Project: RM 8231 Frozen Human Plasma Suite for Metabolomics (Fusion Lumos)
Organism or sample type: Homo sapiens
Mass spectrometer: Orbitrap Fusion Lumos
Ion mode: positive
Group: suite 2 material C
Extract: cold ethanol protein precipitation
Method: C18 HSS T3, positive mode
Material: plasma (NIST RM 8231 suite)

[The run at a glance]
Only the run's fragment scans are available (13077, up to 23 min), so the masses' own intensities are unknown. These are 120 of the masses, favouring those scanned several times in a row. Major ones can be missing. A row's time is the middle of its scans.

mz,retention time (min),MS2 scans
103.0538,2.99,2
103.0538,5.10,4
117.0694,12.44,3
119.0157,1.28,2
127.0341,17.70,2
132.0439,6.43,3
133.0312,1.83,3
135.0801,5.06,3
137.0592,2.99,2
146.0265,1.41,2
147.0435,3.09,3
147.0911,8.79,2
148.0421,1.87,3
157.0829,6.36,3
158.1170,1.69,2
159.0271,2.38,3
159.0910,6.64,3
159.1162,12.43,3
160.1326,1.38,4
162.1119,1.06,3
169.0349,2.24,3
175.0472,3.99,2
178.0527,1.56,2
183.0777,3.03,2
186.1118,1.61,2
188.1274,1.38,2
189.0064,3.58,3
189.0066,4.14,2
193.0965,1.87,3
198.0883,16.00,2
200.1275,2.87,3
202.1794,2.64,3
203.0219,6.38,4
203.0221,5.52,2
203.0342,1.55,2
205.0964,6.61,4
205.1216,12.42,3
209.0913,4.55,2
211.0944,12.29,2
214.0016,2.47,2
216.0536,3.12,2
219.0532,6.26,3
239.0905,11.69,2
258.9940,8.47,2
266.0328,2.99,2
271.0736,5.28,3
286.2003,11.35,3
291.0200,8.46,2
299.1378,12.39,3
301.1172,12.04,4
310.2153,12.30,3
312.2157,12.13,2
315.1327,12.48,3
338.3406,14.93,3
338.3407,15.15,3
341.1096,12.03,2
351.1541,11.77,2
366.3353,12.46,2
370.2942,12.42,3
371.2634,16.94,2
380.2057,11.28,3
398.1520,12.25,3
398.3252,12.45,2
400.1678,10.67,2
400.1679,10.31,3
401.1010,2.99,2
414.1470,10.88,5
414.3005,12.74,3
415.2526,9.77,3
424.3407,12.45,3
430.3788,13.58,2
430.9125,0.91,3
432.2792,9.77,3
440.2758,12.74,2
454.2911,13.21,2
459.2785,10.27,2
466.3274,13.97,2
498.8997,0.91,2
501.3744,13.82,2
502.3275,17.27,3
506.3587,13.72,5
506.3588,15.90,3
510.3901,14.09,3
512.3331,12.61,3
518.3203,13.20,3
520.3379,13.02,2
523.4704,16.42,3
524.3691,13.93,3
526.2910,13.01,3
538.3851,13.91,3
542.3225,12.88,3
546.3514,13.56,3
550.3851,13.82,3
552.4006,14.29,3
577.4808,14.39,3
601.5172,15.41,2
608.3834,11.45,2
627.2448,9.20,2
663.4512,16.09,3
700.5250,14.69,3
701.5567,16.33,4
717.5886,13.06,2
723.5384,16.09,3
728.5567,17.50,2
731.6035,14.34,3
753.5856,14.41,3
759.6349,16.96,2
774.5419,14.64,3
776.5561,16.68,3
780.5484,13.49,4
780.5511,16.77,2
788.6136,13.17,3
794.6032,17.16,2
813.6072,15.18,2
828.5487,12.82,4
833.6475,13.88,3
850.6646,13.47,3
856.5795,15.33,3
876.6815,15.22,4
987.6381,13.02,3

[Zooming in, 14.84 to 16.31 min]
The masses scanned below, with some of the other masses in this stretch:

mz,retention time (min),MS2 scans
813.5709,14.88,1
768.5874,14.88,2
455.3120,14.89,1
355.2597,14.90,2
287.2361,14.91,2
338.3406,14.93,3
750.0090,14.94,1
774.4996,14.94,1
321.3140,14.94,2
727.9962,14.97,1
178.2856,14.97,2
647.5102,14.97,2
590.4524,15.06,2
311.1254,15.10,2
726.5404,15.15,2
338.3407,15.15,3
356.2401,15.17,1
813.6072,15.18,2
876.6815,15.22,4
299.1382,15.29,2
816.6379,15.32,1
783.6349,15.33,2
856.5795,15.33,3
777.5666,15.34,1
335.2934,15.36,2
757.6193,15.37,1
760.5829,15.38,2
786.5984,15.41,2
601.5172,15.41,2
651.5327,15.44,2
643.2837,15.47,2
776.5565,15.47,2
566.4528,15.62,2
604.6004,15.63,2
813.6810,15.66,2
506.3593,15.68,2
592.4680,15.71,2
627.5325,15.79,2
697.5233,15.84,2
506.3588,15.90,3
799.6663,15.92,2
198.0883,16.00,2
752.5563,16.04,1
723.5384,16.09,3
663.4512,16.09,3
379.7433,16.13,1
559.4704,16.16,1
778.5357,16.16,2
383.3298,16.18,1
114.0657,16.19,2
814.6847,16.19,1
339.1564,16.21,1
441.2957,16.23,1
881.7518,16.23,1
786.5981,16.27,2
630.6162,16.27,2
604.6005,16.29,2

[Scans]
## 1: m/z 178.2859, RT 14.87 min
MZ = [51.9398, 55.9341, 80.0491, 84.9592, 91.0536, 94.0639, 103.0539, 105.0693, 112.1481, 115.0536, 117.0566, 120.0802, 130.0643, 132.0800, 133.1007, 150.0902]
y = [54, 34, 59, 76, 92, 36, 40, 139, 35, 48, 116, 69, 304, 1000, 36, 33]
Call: Unassigned.

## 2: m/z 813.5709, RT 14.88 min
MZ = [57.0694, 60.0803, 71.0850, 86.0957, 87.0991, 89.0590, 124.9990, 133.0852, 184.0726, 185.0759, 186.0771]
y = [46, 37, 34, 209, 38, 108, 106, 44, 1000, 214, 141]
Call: Tentative composition C42H83N2NaO9P+. This ion alone may not settle the call.
Peak formulas, by exact mass:
57.0694 C4H9+
86.0957 C5H12N+

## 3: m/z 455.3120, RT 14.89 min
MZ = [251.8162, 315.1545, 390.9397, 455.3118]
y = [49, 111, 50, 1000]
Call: [M+Na]+ of C27H44O4; a weak lead is CCCCCCCCCCOC(=O)c1ccccc1C(=O)OCCC(C)CC(C)(C)C or something close to it. Class: Benzene and substituted derivatives. This ion alone may not settle the call.
Peak formulas, by exact mass:
315.1545 C17H24NaO4+
455.3118 C27H44NaO4+ (precursor)

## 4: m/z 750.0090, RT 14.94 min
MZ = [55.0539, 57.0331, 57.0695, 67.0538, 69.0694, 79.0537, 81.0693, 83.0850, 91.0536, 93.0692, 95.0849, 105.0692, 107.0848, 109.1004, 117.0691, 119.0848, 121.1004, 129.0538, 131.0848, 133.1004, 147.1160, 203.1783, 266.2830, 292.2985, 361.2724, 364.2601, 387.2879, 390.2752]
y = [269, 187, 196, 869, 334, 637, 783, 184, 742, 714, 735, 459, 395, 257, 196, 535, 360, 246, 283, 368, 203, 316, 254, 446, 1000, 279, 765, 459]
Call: Small ions: 147.1160 C11H15+, 133.1004 C10H13+, 131.0848 C10H11+, 129.0538 C6H9O3+, 121.1004 C9H13+, 119.0848 C9H11+, 117.0691 C9H9+, 109.1004 C8H13+, 107.0848 C8H11+, 105.0692 C8H9+, 95.0849 C7H11+, 93.0692 C7H9+, 91.0536 C7H7+, 83.0850 C6H11+, 81.0693 C6H9+, 79.0537 C6H7+, 69.0694 C5H9+, 67.0538 C5H7+, 57.0695 C4H9+, 57.0331 C3H5O+, 55.0539 C4H7+. Possible markers: 91.0536 (benzyl or tropylium).

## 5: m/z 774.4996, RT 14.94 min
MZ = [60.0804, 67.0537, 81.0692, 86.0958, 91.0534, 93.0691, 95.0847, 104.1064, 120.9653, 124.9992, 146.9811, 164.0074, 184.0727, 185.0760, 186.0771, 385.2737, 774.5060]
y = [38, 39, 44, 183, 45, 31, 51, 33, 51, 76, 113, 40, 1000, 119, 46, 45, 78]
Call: Tentative composition C42H74NNaO8P+. This ion alone may not settle the call.
Peak formulas, by exact mass:
81.0692 C6H9+
86.0958 C5H12N+
91.0534 C7H7+
95.0847 C7H11+
146.9811 C2H5NaO4P+
774.5060 C42H74NNaO8P+ (precursor)

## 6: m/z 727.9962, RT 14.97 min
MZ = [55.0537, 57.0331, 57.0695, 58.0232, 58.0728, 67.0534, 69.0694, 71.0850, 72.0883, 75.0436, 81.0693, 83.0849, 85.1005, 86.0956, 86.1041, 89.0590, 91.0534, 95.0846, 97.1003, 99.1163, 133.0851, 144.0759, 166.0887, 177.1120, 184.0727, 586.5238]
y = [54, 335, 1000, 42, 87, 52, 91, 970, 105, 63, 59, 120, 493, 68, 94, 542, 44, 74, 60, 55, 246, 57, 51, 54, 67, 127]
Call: Small ions: 144.0759 C5H10N3O2+, 133.0851 C6H13O3+, 99.1163 C7H15+, 97.1003 C7H13+, 95.0846 C7H11+, 89.0590 C4H9O2+, 86.0956 C5H12N+, 85.1005 C6H13+, 83.0849 C6H11+, 81.0693 C6H9+, 75.0436 C3H7O2+, 71.0850 C5H11+, 69.0694 C5H9+, 67.0534 C5H7+, 57.0695 C4H9+, 57.0331 C3H5O+, 55.0537 C4H7+. Possible markers: 133.0851 (polyethylene glycol unit), 89.0590 (polyethylene glycol unit).

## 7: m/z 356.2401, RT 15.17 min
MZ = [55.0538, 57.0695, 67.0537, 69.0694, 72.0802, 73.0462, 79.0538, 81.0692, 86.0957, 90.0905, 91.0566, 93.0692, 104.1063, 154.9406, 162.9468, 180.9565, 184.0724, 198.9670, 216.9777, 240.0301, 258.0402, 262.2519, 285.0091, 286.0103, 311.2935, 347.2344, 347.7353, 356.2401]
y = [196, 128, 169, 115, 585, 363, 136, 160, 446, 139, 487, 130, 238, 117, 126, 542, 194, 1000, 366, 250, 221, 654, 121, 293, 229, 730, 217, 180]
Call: Small ions: 104.1063 C5H14NO+, 93.0692 C7H9+, 90.0905 C4H12NO+, 86.0957 C5H12N+, 81.0692 C6H9+, 79.0538 C6H7+, 72.0802 C4H10N+, 69.0694 C5H9+, 67.0537 C5H7+, 57.0695 C4H9+, 55.0538 C4H7+. Possible markers: 104.1063 (choline).

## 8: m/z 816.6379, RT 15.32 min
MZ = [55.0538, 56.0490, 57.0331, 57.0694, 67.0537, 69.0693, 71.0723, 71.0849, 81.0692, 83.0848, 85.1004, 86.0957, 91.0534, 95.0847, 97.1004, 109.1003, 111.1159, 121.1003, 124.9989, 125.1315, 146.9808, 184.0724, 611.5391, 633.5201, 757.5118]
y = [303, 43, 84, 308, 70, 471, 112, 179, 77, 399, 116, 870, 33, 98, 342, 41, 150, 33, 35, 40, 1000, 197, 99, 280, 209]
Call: Tentative composition C42H90NO13+. The call may need more than this one scan.
Peak formulas, by exact mass:
55.0538 C4H7+
57.0331 C3H5O+
57.0694 C4H9+
67.0537 C5H7+
69.0693 C5H9+
71.0849 C5H11+
81.0692 C6H9+
83.0848 C6H11+
85.1004 C6H13+
95.0847 C7H11+
97.1004 C7H13+
109.1003 C8H13+
111.1159 C8H15+

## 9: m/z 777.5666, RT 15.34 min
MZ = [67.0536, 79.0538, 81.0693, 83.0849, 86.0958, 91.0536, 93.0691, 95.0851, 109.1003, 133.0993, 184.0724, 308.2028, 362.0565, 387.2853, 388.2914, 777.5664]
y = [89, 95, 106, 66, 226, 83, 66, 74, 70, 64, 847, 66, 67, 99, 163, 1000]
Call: Small ions: 109.1003 C8H13+, 95.0851 C7H11+, 93.0691 C7H9+, 91.0536 C7H7+, 86.0958 C5H12N+, 83.0849 C6H11+, 81.0693 C6H9+, 79.0538 C6H7+, 67.0536 C5H7+.

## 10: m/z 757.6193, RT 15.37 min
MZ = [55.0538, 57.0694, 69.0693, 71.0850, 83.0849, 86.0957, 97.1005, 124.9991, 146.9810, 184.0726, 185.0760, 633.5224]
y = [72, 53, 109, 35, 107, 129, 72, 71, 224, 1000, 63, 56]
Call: Probably SM 38:2;O2, C43H85N2O6P, as [M+H]+.
Peak formulas, by exact mass:
55.0538 C4H7+
57.0694 C4H9+
69.0693 C5H9+
83.0849 C6H11+
86.0957 C5H12N+
97.1005 C7H13+
124.9991 C2H6O4P+
184.0726 C5H15NO4P+

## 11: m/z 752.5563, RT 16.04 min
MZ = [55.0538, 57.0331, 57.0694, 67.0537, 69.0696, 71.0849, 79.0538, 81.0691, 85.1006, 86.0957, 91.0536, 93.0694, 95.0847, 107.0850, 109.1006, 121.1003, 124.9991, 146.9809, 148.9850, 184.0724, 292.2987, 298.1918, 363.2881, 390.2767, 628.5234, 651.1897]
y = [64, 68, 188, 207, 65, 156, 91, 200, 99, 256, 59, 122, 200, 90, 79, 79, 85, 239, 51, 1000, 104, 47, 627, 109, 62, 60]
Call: Ion C43H79NO7P+, likely [M+H]+ of C43H78NO7P; structure open. Class: Glycerophospholipids.
Peak formulas, by exact mass:
55.0538 C4H7+
57.0331 C3H5O+
57.0694 C4H9+
67.0537 C5H7+
69.0696 C5H9+
71.0849 C5H11+
79.0538 C6H7+
81.0691 C6H9+
85.1006 C6H13+
86.0957 C5H12N+
91.0536 C7H7+
93.0694 C7H9+
95.0847 C7H11+
107.0850 C8H11+
109.1006 C8H13+
121.1003 C9H13+
124.9991 C2H6O4P+
184.0724 C5H15NO4P+
292.2987 C20H38N+
390.2767 C27H36NO+

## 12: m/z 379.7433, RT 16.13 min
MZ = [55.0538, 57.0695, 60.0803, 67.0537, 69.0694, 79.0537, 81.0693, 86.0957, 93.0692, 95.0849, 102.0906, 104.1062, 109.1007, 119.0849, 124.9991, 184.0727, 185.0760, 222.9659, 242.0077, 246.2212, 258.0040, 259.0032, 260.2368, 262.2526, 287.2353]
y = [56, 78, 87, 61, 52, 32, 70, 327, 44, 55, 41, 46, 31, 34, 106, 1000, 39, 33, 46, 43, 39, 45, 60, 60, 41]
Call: Small ions: 95.0849 C7H11+, 86.0957 C5H12N+, 81.0693 C6H9+, 69.0694 C5H9+, 67.0537 C5H7+, 60.0803 C3H10N+, 57.0695 C4H9+, 55.0538 C4H7+.

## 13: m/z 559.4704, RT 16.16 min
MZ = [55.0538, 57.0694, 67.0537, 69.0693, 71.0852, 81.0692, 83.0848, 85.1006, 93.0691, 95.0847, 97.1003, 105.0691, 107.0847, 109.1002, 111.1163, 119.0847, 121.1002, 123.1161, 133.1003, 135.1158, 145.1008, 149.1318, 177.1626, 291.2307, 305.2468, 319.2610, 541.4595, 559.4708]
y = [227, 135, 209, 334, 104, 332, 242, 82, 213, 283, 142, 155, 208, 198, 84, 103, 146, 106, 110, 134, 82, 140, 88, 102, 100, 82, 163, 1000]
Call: Tentative composition C36H63O4+. A better scan would help confirm this.
Peak formulas, by exact mass:
55.0538 C4H7+
57.0694 C4H9+
67.0537 C5H7+
69.0693 C5H9+
71.0852 C5H11+
81.0692 C6H9+
83.0848 C6H11+
85.1006 C6H13+
93.0691 C7H9+
95.0847 C7H11+
97.1003 C7H13+
105.0691 C8H9+
107.0847 C8H11+
109.1002 C8H13+
111.1163 C8H15+
119.0847 C9H11+
121.1002 C9H13+
123.1161 C9H15+
133.1003 C10H13+
135.1158 C10H15+
145.1008 C11H13+
149.1318 C11H17+
177.1626 C13H21+
291.2307 C19H31O2+
319.2610 C21H35O2+
559.4708 C36H63O4+ (precursor)

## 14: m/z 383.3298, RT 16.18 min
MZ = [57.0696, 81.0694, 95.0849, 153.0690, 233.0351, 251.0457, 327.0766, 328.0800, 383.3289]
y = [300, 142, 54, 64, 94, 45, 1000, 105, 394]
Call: Ion C27H43O+, likely [M+H]+ of C27H42O; structure open. Some main peaks are unassigned, so the spectrum may be mixed.

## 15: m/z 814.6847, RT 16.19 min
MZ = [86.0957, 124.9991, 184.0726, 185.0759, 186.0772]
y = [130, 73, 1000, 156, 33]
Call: Lipid SM 42:2;O2 (C47H93N2O6P, [M+H]+); chains and positions are not fixed. What was isolated is the M+1 isotope of that ion.

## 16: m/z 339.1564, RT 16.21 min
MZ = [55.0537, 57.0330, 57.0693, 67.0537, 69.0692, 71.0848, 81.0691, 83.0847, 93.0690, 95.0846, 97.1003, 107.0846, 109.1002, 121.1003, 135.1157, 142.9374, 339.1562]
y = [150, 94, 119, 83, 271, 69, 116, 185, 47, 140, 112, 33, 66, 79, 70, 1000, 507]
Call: Tentative formulas, best first: C15H32O2PS2+ 0.12. Small ions: 135.1157 C10H15+, 121.1003 C9H13+, 109.1002 C8H13+, 97.1003 C7H13+, 95.0846 C7H11+, 83.0847 C6H11+, 81.0691 C6H9+, 71.0848 C5H11+, 69.0692 C5H9+, 67.0537 C5H7+, 57.0693 C4H9+, 57.0330 C3H5O+, 55.0537 C4H7+.

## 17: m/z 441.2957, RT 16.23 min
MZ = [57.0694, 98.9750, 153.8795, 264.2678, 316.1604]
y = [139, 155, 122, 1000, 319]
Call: Tentative composition C26H42NaO4+. A better scan would help confirm this.

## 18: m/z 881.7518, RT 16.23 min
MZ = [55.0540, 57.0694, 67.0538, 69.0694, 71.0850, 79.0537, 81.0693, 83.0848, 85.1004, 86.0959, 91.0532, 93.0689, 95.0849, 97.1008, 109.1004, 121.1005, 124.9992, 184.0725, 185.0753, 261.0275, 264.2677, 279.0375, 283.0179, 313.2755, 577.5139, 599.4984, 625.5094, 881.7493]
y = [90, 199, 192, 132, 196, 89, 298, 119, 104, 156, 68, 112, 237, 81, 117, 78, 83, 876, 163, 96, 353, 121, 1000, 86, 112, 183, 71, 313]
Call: Small ions: 121.1005 C9H13+, 109.1004 C8H13+, 97.1008 C7H13+, 95.0849 C7H11+, 93.0689 C7H9+, 91.0532 C7H7+, 86.0959 C5H12N+, 85.1004 C6H13+, 83.0848 C6H11+, 81.0693 C6H9+, 79.0537 C6H7+, 71.0850 C5H11+, 69.0694 C5H9+, 67.0538 C5H7+, 57.0694 C4H9+, 55.0540 C4H7+.

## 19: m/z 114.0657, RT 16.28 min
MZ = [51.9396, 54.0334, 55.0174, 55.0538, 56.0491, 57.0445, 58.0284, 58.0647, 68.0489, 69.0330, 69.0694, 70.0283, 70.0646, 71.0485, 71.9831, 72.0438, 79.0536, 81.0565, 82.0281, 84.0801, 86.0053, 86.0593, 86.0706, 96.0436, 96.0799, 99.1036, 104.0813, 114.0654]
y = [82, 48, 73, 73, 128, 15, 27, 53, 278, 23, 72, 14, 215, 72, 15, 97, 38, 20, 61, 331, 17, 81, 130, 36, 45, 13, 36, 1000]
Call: Ion C4H8N3O+, likely [M+H]+ of C4H7N3O; structure open.

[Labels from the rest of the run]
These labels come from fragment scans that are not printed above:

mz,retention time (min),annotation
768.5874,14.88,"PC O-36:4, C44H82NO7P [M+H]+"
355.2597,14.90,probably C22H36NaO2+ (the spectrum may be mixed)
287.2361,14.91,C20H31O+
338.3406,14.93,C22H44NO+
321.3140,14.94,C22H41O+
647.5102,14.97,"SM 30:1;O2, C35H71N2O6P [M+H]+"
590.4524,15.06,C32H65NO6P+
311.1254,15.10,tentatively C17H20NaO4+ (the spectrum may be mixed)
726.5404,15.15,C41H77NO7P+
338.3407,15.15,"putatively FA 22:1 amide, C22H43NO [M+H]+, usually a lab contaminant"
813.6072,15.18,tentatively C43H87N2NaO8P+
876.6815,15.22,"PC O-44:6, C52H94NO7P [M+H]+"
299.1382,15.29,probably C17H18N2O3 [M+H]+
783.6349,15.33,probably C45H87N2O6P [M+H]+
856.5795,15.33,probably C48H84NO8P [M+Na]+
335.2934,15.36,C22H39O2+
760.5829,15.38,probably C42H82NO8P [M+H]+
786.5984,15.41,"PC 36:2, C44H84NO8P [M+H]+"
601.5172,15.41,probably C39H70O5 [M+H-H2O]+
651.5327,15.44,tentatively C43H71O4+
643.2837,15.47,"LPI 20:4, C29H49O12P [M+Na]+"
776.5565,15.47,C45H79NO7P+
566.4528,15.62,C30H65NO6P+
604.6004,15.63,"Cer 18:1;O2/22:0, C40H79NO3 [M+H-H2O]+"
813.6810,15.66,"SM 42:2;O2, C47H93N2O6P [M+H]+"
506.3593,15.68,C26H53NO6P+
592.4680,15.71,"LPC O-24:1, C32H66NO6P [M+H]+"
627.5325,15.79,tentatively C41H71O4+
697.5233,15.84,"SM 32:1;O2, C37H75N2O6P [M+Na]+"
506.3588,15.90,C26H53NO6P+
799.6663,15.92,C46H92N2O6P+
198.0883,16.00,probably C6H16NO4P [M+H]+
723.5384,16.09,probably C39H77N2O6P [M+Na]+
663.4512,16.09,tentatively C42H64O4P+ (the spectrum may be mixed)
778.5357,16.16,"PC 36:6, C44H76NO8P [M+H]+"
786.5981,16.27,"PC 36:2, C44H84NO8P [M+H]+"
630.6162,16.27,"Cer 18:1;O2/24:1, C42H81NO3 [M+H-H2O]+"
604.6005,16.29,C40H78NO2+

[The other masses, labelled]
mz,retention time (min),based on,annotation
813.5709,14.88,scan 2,tentatively C42H83N2NaO9P+
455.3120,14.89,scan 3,"tentatively CCCCCCCCCCOC(=O)c1ccccc1C(=O)OCCC(C)CC(C)(C)C or an isomer, C27H44O4 [M+Na]+, usually a lab contaminant"
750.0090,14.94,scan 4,no label
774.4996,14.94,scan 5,tentatively C42H74NNaO8P+
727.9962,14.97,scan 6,no label
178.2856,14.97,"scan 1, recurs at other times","no label (perhaps background, or a peak's tail)"
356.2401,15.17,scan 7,no label
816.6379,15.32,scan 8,tentatively C42H90NO13+
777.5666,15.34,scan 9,no label
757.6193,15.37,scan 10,"likely SM 38:2;O2, C43H85N2O6P [M+H]+"
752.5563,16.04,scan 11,probably C43H78NO7P [M+H]+
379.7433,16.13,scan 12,no label
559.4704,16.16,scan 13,tentatively C36H63O4+
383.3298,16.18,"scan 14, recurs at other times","probably C27H42O [M+H]+ (the spectrum may be mixed) (perhaps background, or a peak's tail)"
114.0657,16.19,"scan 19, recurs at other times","probably C4H7N3O [M+H]+ (perhaps background, or a peak's tail)"
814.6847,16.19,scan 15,perhaps an isotope peak of C47H94N2O6P+
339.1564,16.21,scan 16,no label
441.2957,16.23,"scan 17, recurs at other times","tentatively C26H42NaO4+ (perhaps background, or a peak's tail)"
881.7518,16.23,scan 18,no label